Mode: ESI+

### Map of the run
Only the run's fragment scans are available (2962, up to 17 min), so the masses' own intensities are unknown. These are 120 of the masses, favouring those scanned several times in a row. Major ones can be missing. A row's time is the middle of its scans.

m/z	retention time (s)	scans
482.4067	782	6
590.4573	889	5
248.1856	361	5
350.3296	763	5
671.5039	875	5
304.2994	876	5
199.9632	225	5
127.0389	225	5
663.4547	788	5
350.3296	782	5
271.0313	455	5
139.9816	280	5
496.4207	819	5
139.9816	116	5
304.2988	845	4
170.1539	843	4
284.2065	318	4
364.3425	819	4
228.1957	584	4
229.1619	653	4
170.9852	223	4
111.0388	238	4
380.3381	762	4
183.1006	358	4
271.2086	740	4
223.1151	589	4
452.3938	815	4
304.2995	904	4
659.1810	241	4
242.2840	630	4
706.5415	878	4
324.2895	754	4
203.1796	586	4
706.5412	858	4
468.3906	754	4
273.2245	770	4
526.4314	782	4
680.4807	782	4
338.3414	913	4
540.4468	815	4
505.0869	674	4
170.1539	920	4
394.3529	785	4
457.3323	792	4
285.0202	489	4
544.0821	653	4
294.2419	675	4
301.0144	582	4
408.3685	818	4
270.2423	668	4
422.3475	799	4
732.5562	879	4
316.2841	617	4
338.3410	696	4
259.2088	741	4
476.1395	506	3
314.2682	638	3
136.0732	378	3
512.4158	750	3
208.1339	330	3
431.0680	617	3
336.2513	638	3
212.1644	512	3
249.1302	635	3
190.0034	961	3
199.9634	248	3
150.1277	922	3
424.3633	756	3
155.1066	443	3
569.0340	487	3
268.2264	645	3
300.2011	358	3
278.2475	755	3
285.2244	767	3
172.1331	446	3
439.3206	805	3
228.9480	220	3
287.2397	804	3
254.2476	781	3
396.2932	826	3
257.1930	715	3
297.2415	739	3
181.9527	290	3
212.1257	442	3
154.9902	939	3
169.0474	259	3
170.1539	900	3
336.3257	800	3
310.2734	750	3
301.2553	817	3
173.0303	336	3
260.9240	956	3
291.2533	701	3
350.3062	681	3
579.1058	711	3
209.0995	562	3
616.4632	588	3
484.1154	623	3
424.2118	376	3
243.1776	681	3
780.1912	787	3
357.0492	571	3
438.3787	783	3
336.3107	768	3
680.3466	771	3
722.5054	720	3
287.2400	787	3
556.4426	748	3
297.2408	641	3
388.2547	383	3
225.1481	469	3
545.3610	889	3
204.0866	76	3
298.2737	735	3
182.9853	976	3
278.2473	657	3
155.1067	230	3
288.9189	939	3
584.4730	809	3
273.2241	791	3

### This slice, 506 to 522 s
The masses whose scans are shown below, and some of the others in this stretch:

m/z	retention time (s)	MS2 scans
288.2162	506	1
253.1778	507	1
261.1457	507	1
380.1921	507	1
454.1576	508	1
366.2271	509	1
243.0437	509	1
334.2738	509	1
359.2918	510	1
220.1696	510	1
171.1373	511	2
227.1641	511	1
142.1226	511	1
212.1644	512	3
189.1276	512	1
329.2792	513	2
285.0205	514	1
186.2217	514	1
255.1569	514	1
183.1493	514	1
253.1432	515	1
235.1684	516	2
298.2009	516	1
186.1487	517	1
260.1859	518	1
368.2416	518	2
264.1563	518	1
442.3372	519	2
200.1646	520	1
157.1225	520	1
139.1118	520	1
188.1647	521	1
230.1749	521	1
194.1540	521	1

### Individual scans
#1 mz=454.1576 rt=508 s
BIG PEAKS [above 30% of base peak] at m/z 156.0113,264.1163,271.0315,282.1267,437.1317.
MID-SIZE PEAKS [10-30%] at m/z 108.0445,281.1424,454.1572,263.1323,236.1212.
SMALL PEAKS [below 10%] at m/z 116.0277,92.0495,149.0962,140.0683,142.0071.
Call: Mass differences fit NH3 to 437.1317. Candidate ion formulas, none certain: C27H24N3O2S+, score 0.50. Assuming C27H24N3O2S+: fragments: 437.1317 C27H21N2O2S+, 156.0113 C6H6NO2S+, 149.0962 C10H13O+, 142.0071 C4H4N3OS+, 116.0277 C3H6N3S+, 108.0445 C6H6NO+, 92.0495 C6H6N+.

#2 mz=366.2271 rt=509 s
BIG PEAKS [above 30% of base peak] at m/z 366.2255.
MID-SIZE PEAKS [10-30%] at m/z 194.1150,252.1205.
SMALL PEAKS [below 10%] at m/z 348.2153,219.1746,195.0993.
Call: Mass differences fit H2O to 348.2153. Candidate ion formulas, none certain: C18H33NNaO5+, score 0.12.

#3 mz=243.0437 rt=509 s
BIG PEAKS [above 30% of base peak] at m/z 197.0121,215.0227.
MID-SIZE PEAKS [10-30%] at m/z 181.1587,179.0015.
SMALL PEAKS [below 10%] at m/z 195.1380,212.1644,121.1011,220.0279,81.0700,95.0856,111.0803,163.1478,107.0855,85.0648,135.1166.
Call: Small ions: 95.0856 C7H11+, 81.0700 C6H9+.

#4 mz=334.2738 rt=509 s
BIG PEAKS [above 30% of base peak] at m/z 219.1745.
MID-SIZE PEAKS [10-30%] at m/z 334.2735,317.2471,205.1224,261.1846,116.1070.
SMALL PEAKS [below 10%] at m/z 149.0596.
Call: The ion is C21H36NO2+.
Fragment ions:
116.1070 C6H14NO+
149.0596 C9H9O2+
205.1224 C13H17O2+
219.1745 C15H23O+
261.1846 C17H25O2+ (C4H11N lost)
317.2471 C21H33O2+ (NH3 lost)
334.2735 precursor

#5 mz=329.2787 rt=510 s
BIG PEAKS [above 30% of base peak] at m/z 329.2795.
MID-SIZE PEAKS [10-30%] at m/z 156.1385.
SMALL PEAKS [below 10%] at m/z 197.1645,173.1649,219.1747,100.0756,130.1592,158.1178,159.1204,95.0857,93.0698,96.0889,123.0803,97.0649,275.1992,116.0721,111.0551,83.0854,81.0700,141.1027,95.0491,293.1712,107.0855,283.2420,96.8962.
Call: Best ion formula, uncertain: C18H37N2O3+. This scan alone may not settle the call.
Fragment ions:
81.0700 C6H9+
83.0854 C6H11+
93.0698 C7H9+
95.0491 C6H7O+
95.0857 C7H11+
97.0649 C6H9O+
100.0756 C5H10NO+
107.0855 C8H11+
111.0551 C5H7N2O+
123.0803 C8H11O+
130.1592 C8H20N+
141.1027 C7H13N2O+
156.1385 C9H18NO+
158.1178 C8H16NO2+
173.1649 C9H21N2O+
197.1645 C11H21N2O+
219.1747 C15H23O+
329.2795 precursor

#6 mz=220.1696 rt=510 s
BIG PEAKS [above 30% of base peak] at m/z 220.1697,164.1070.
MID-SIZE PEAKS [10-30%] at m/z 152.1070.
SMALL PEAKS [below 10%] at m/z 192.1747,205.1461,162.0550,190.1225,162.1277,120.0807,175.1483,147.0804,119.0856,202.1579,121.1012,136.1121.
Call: C14H22NO+; most likely C14H21NO as [M+H]+. No structure assigned.
Fragment ions:
119.0856 C9H11+
120.0807 C8H10N+
121.1012 C9H13+ (C5H9NO lost)
136.1121 C9H14N+ (C5H8O lost)
147.0804 C10H11O+ (C4H11N lost)
152.1070 C9H14NO+ (C5H8 lost)
162.1277 C11H16N+ (C3H6O lost)
164.1070 C10H14NO+ (C4H8 lost)
175.1483 C13H19+ (CH3NO lost)
190.1225 C12H16NO+ (C2H6 lost)
192.1747 C13H22N+ (CO lost)
202.1579 C14H20N+ (H2O lost)
205.1461 C13H19NO+•
220.1697 precursor

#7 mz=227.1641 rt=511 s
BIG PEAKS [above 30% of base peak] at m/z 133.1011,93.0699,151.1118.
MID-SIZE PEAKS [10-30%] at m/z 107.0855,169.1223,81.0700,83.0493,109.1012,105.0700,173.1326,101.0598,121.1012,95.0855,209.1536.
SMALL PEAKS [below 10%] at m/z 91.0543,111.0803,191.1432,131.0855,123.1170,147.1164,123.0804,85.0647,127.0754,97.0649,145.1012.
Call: C13H23O3+; most likely C13H22O3 as [M+H]+. No structure assigned.
Fragment ions:
81.0700 C6H9+
83.0493 C5H7O+
85.0647 C5H9O+
91.0543 C7H7+
93.0699 C7H9+
95.0855 C7H11+
97.0649 C6H9O+
101.0598 C5H9O2+
105.0700 C8H9+
107.0855 C8H11+
109.1012 C8H13+
111.0803 C7H11O+
121.1012 C9H13+
123.0804 C8H11O+
123.1170 C9H15+
127.0754 C7H11O2+
131.0855 C10H11+
133.1011 C10H13+
145.1012 C11H13+
147.1164 C11H15+
151.1118 C10H15O+ (C3H8O2 lost)
169.1223 C10H17O2+ (C3H6O lost)
173.1326 C13H17+ (3 H2O lost)
191.1432 C13H19O+ (2 H2O lost)
209.1536 C13H21O2+ (H2O lost)

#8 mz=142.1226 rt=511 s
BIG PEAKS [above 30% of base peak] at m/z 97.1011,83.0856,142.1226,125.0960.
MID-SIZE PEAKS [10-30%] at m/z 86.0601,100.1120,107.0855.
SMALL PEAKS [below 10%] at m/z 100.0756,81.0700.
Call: The ion is C8H16NO+.
Fragment ions:
81.0700 C6H9+ (C2H7NO lost)
83.0856 C6H11+ (C2H5NO lost)
86.0601 C4H8NO+ (C4H8 lost)
97.1011 C7H13+ (CH3NO lost)
100.0756 C5H10NO+ (C3H6 lost)
100.1120 C6H14N+ (C2H2O lost)
107.0855 C8H11+ (H2O + NH3 lost)
125.0960 C8H13O+ (NH3 lost)
142.1226 precursor

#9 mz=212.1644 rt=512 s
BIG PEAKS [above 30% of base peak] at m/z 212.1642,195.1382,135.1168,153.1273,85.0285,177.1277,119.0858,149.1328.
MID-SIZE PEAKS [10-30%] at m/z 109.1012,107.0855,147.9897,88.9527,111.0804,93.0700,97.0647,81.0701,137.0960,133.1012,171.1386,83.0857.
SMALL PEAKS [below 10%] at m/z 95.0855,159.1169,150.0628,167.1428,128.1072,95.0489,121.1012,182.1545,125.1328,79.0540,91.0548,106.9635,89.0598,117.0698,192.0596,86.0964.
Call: The ion is C12H22NO2+.
Fragment ions:
79.0540 C6H7+
81.0701 C6H9+
83.0857 C6H11+
85.0285 C4H5O2+
91.0548 C7H7+
93.0700 C7H9+
95.0489 C6H7O+
95.0855 C7H11+
97.0647 C6H9O+
107.0855 C8H11+
109.1012 C8H13+
111.0804 C7H11O+
117.0698 C9H9+
119.0858 C9H11+
121.1012 C9H13+ (C3H9NO2 lost)
125.1328 C9H17+ (C3H5NO2 lost)
133.1012 C10H13+
135.1168 C10H15+ (C2H7NO2 lost)
137.0960 C9H13O+ (C3H9NO lost)
149.1328 C11H17+ (CH5NO2 lost)
153.1273 C10H17O+ (C2H5NO lost)
159.1169 C12H15+ (2 H2O + NH3 lost)
167.1428 C11H19O+ (CH3NO lost)
171.1386 C10H19O2+ (C2H3N lost)
177.1277 C12H17O+ (H2O + NH3 lost)
182.1545 C11H20NO+ (CH2O lost)
195.1382 C12H19O2+ (NH3 lost)
212.1642 precursor

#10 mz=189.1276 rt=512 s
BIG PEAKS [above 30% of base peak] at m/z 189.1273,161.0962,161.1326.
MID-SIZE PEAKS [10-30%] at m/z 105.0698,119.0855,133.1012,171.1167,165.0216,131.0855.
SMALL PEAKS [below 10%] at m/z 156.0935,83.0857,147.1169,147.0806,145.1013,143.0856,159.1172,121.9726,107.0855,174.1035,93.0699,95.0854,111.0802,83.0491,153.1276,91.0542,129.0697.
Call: The ion is C13H17O+.
Fragment ions:
83.0491 C5H7O+
83.0857 C6H11+
91.0542 C7H7+ (C6H10O lost)
93.0699 C7H9+ (C6H8O lost)
95.0854 C7H11+ (C6H6O lost)
105.0698 C8H9+ (C5H8O lost)
107.0855 C8H11+ (C5H6O lost)
111.0802 C7H11O+ (C6H6 lost)
119.0855 C9H11+ (C4H6O lost)
129.0697 C10H9+ (C3H8O lost)
131.0855 C10H11+ (C3H6O lost)
133.1012 C10H13+ (C3H4O lost)
143.0856 C11H11+ (C2H6O lost)
145.1013 C11H13+ (C2H4O lost)
147.0806 C10H11O+ (C3H6 lost)
147.1169 C11H15+ (C2H2O lost)
156.0935 C12H12+•
159.1172 C12H15+ (CH2O lost)
161.0962 C11H13O+ (C2H4 lost)
161.1326 C12H17+ (CO lost)
171.1167 C13H15+ (H2O lost)
189.1273 precursor

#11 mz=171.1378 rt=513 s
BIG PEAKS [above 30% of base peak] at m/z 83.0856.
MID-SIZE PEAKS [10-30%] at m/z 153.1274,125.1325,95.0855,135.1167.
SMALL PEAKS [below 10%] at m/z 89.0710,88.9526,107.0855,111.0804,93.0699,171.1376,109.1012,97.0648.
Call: C10H19O2+; most likely C10H18O2 as [M+H]+. No structure assigned.
Fragment ions:
83.0856 C6H11+ (C4H8O2 lost)
93.0699 C7H9+
95.0855 C7H11+ (C3H8O2 lost)
97.0648 C6H9O+ (C4H10O lost)
107.0855 C8H11+
109.1012 C8H13+ (C2H6O2 lost)
111.0804 C7H11O+ (C3H8O lost)
125.1325 C9H17+ (CH2O2 lost)
135.1167 C10H15+ (2 H2O lost)
153.1274 C10H17O+ (H2O lost)
171.1376 precursor

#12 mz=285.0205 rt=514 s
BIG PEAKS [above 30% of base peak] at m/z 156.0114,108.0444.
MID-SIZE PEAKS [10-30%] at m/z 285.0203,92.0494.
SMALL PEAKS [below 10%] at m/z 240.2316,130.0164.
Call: Sulfachloropyridazine, C10H9ClN4O2S, [M+H]+, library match (level 2). SMILES Nc1ccc(S(=O)(=O)Nc2ccc(Cl)nn2)cc1 No standard was run, so an isomer is possible.
Fragment ions:
92.0494 C6H6N+
108.0444 C6H6NO+
130.0164 C4H5ClN3+
156.0114 C6H6NO2S+
285.0203 precursor

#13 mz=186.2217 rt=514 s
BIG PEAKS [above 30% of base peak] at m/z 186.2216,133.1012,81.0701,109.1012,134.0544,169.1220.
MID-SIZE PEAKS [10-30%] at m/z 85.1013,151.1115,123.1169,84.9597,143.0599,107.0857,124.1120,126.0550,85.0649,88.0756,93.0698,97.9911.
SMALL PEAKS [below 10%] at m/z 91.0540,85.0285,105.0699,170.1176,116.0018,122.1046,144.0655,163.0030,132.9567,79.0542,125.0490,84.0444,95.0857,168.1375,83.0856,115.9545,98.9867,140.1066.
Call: Best ion formula, uncertain: C12H28N+. Some main peaks are unassigned, so the spectrum may be mixed.

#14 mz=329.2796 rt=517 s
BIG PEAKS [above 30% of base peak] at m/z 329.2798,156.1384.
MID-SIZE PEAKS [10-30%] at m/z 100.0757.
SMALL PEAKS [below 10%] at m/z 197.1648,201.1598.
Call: C18H37N2O3+; most likely C18H36N2O3 as [M+H]+. No structure assigned.
Fragment ions:
100.0757 C5H10NO+
156.1384 C9H18NO+
197.1648 C11H21N2O+
201.1598 C10H21N2O2+
329.2798 precursor

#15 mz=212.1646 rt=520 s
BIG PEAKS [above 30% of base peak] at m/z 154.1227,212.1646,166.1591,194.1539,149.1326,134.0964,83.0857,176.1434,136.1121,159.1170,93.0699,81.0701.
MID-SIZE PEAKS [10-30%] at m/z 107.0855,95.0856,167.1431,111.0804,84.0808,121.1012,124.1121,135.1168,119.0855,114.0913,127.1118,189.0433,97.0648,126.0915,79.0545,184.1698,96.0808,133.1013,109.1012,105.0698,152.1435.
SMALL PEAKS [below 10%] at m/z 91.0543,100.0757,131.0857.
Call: The ion is C12H22NO2+.
Fragment ions:
79.0545 C6H7+
81.0701 C6H9+
83.0857 C6H11+
84.0808 C5H10N+
91.0543 C7H7+
93.0699 C7H9+
95.0856 C7H11+
96.0808 C6H10N+
97.0648 C6H9O+
100.0757 C5H10NO+
105.0698 C8H9+
107.0855 C8H11+
109.1012 C8H13+
111.0804 C7H11O+
114.0913 C6H12NO+ (C6H10O lost)
119.0855 C9H11+
121.1012 C9H13+ (C3H9NO2 lost)
124.1121 C8H14N+ (C4H8O2 lost)
126.0915 C7H12NO+ (C5H10O lost)
127.1118 C8H15O+ (C4H7NO lost)
131.0857 C10H11+
133.1013 C10H13+
134.0964 C9H12N+
135.1168 C10H15+ (C2H7NO2 lost)
136.1121 C9H14N+ (C3H8O2 lost)
149.1326 C11H17+ (CH5NO2 lost)
152.1435 C10H18N+ (C2H4O2 lost)
154.1227 C9H16NO+ (C3H6O lost)
159.1170 C12H15+ (2 H2O + NH3 lost)
166.1591 C11H20N+ (CH2O2 lost)
167.1431 C11H19O+ (CH3NO lost)
176.1434 C12H18N+ (2 H2O lost)
184.1698 C11H22NO+ (CO lost)
194.1539 C12H20NO+ (H2O lost)
212.1646 precursor

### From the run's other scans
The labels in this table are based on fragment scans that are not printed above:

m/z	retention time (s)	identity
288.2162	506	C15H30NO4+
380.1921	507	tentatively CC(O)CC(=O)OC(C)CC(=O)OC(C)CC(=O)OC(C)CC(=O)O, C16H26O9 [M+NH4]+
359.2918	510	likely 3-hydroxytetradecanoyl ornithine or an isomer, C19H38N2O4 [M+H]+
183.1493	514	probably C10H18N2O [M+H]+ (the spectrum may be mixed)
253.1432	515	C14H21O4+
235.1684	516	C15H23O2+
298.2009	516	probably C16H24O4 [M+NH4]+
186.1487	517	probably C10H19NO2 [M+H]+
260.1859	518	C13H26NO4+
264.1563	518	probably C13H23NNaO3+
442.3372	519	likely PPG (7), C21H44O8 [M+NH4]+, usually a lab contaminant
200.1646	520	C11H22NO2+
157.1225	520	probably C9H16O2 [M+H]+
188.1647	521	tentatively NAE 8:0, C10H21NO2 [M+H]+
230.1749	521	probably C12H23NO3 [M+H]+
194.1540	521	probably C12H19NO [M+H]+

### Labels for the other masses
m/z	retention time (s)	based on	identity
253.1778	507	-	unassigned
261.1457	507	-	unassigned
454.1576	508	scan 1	unassigned
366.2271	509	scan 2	unassigned
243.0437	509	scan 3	unassigned
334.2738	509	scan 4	C21H36NO2+
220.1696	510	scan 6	probably C14H21NO [M+H]+
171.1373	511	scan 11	probably C10H18O2 [M+H]+
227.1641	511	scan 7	probably C13H22O3 [M+H]+
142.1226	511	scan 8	C8H16NO+
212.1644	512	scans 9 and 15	C12H22NO2+
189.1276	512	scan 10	C13H17O+
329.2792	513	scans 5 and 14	probably C18H36N2O3 [M+H]+
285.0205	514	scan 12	putatively Sulfachloropyridazine, C10H9ClN4O2S [M+H]+, often an added standard
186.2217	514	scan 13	tentatively C12H28N+ (the spectrum may be mixed)
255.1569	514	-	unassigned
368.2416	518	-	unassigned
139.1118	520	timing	probably [M+H-H2O]+ of the molecule that gives 157.1225 (C9H16O2)

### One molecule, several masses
- At 520 s, 2 masses probably come from one molecule, C9H16O2: 157.1225 [M+H]+ and 139.1118 [M+H-H2O]+.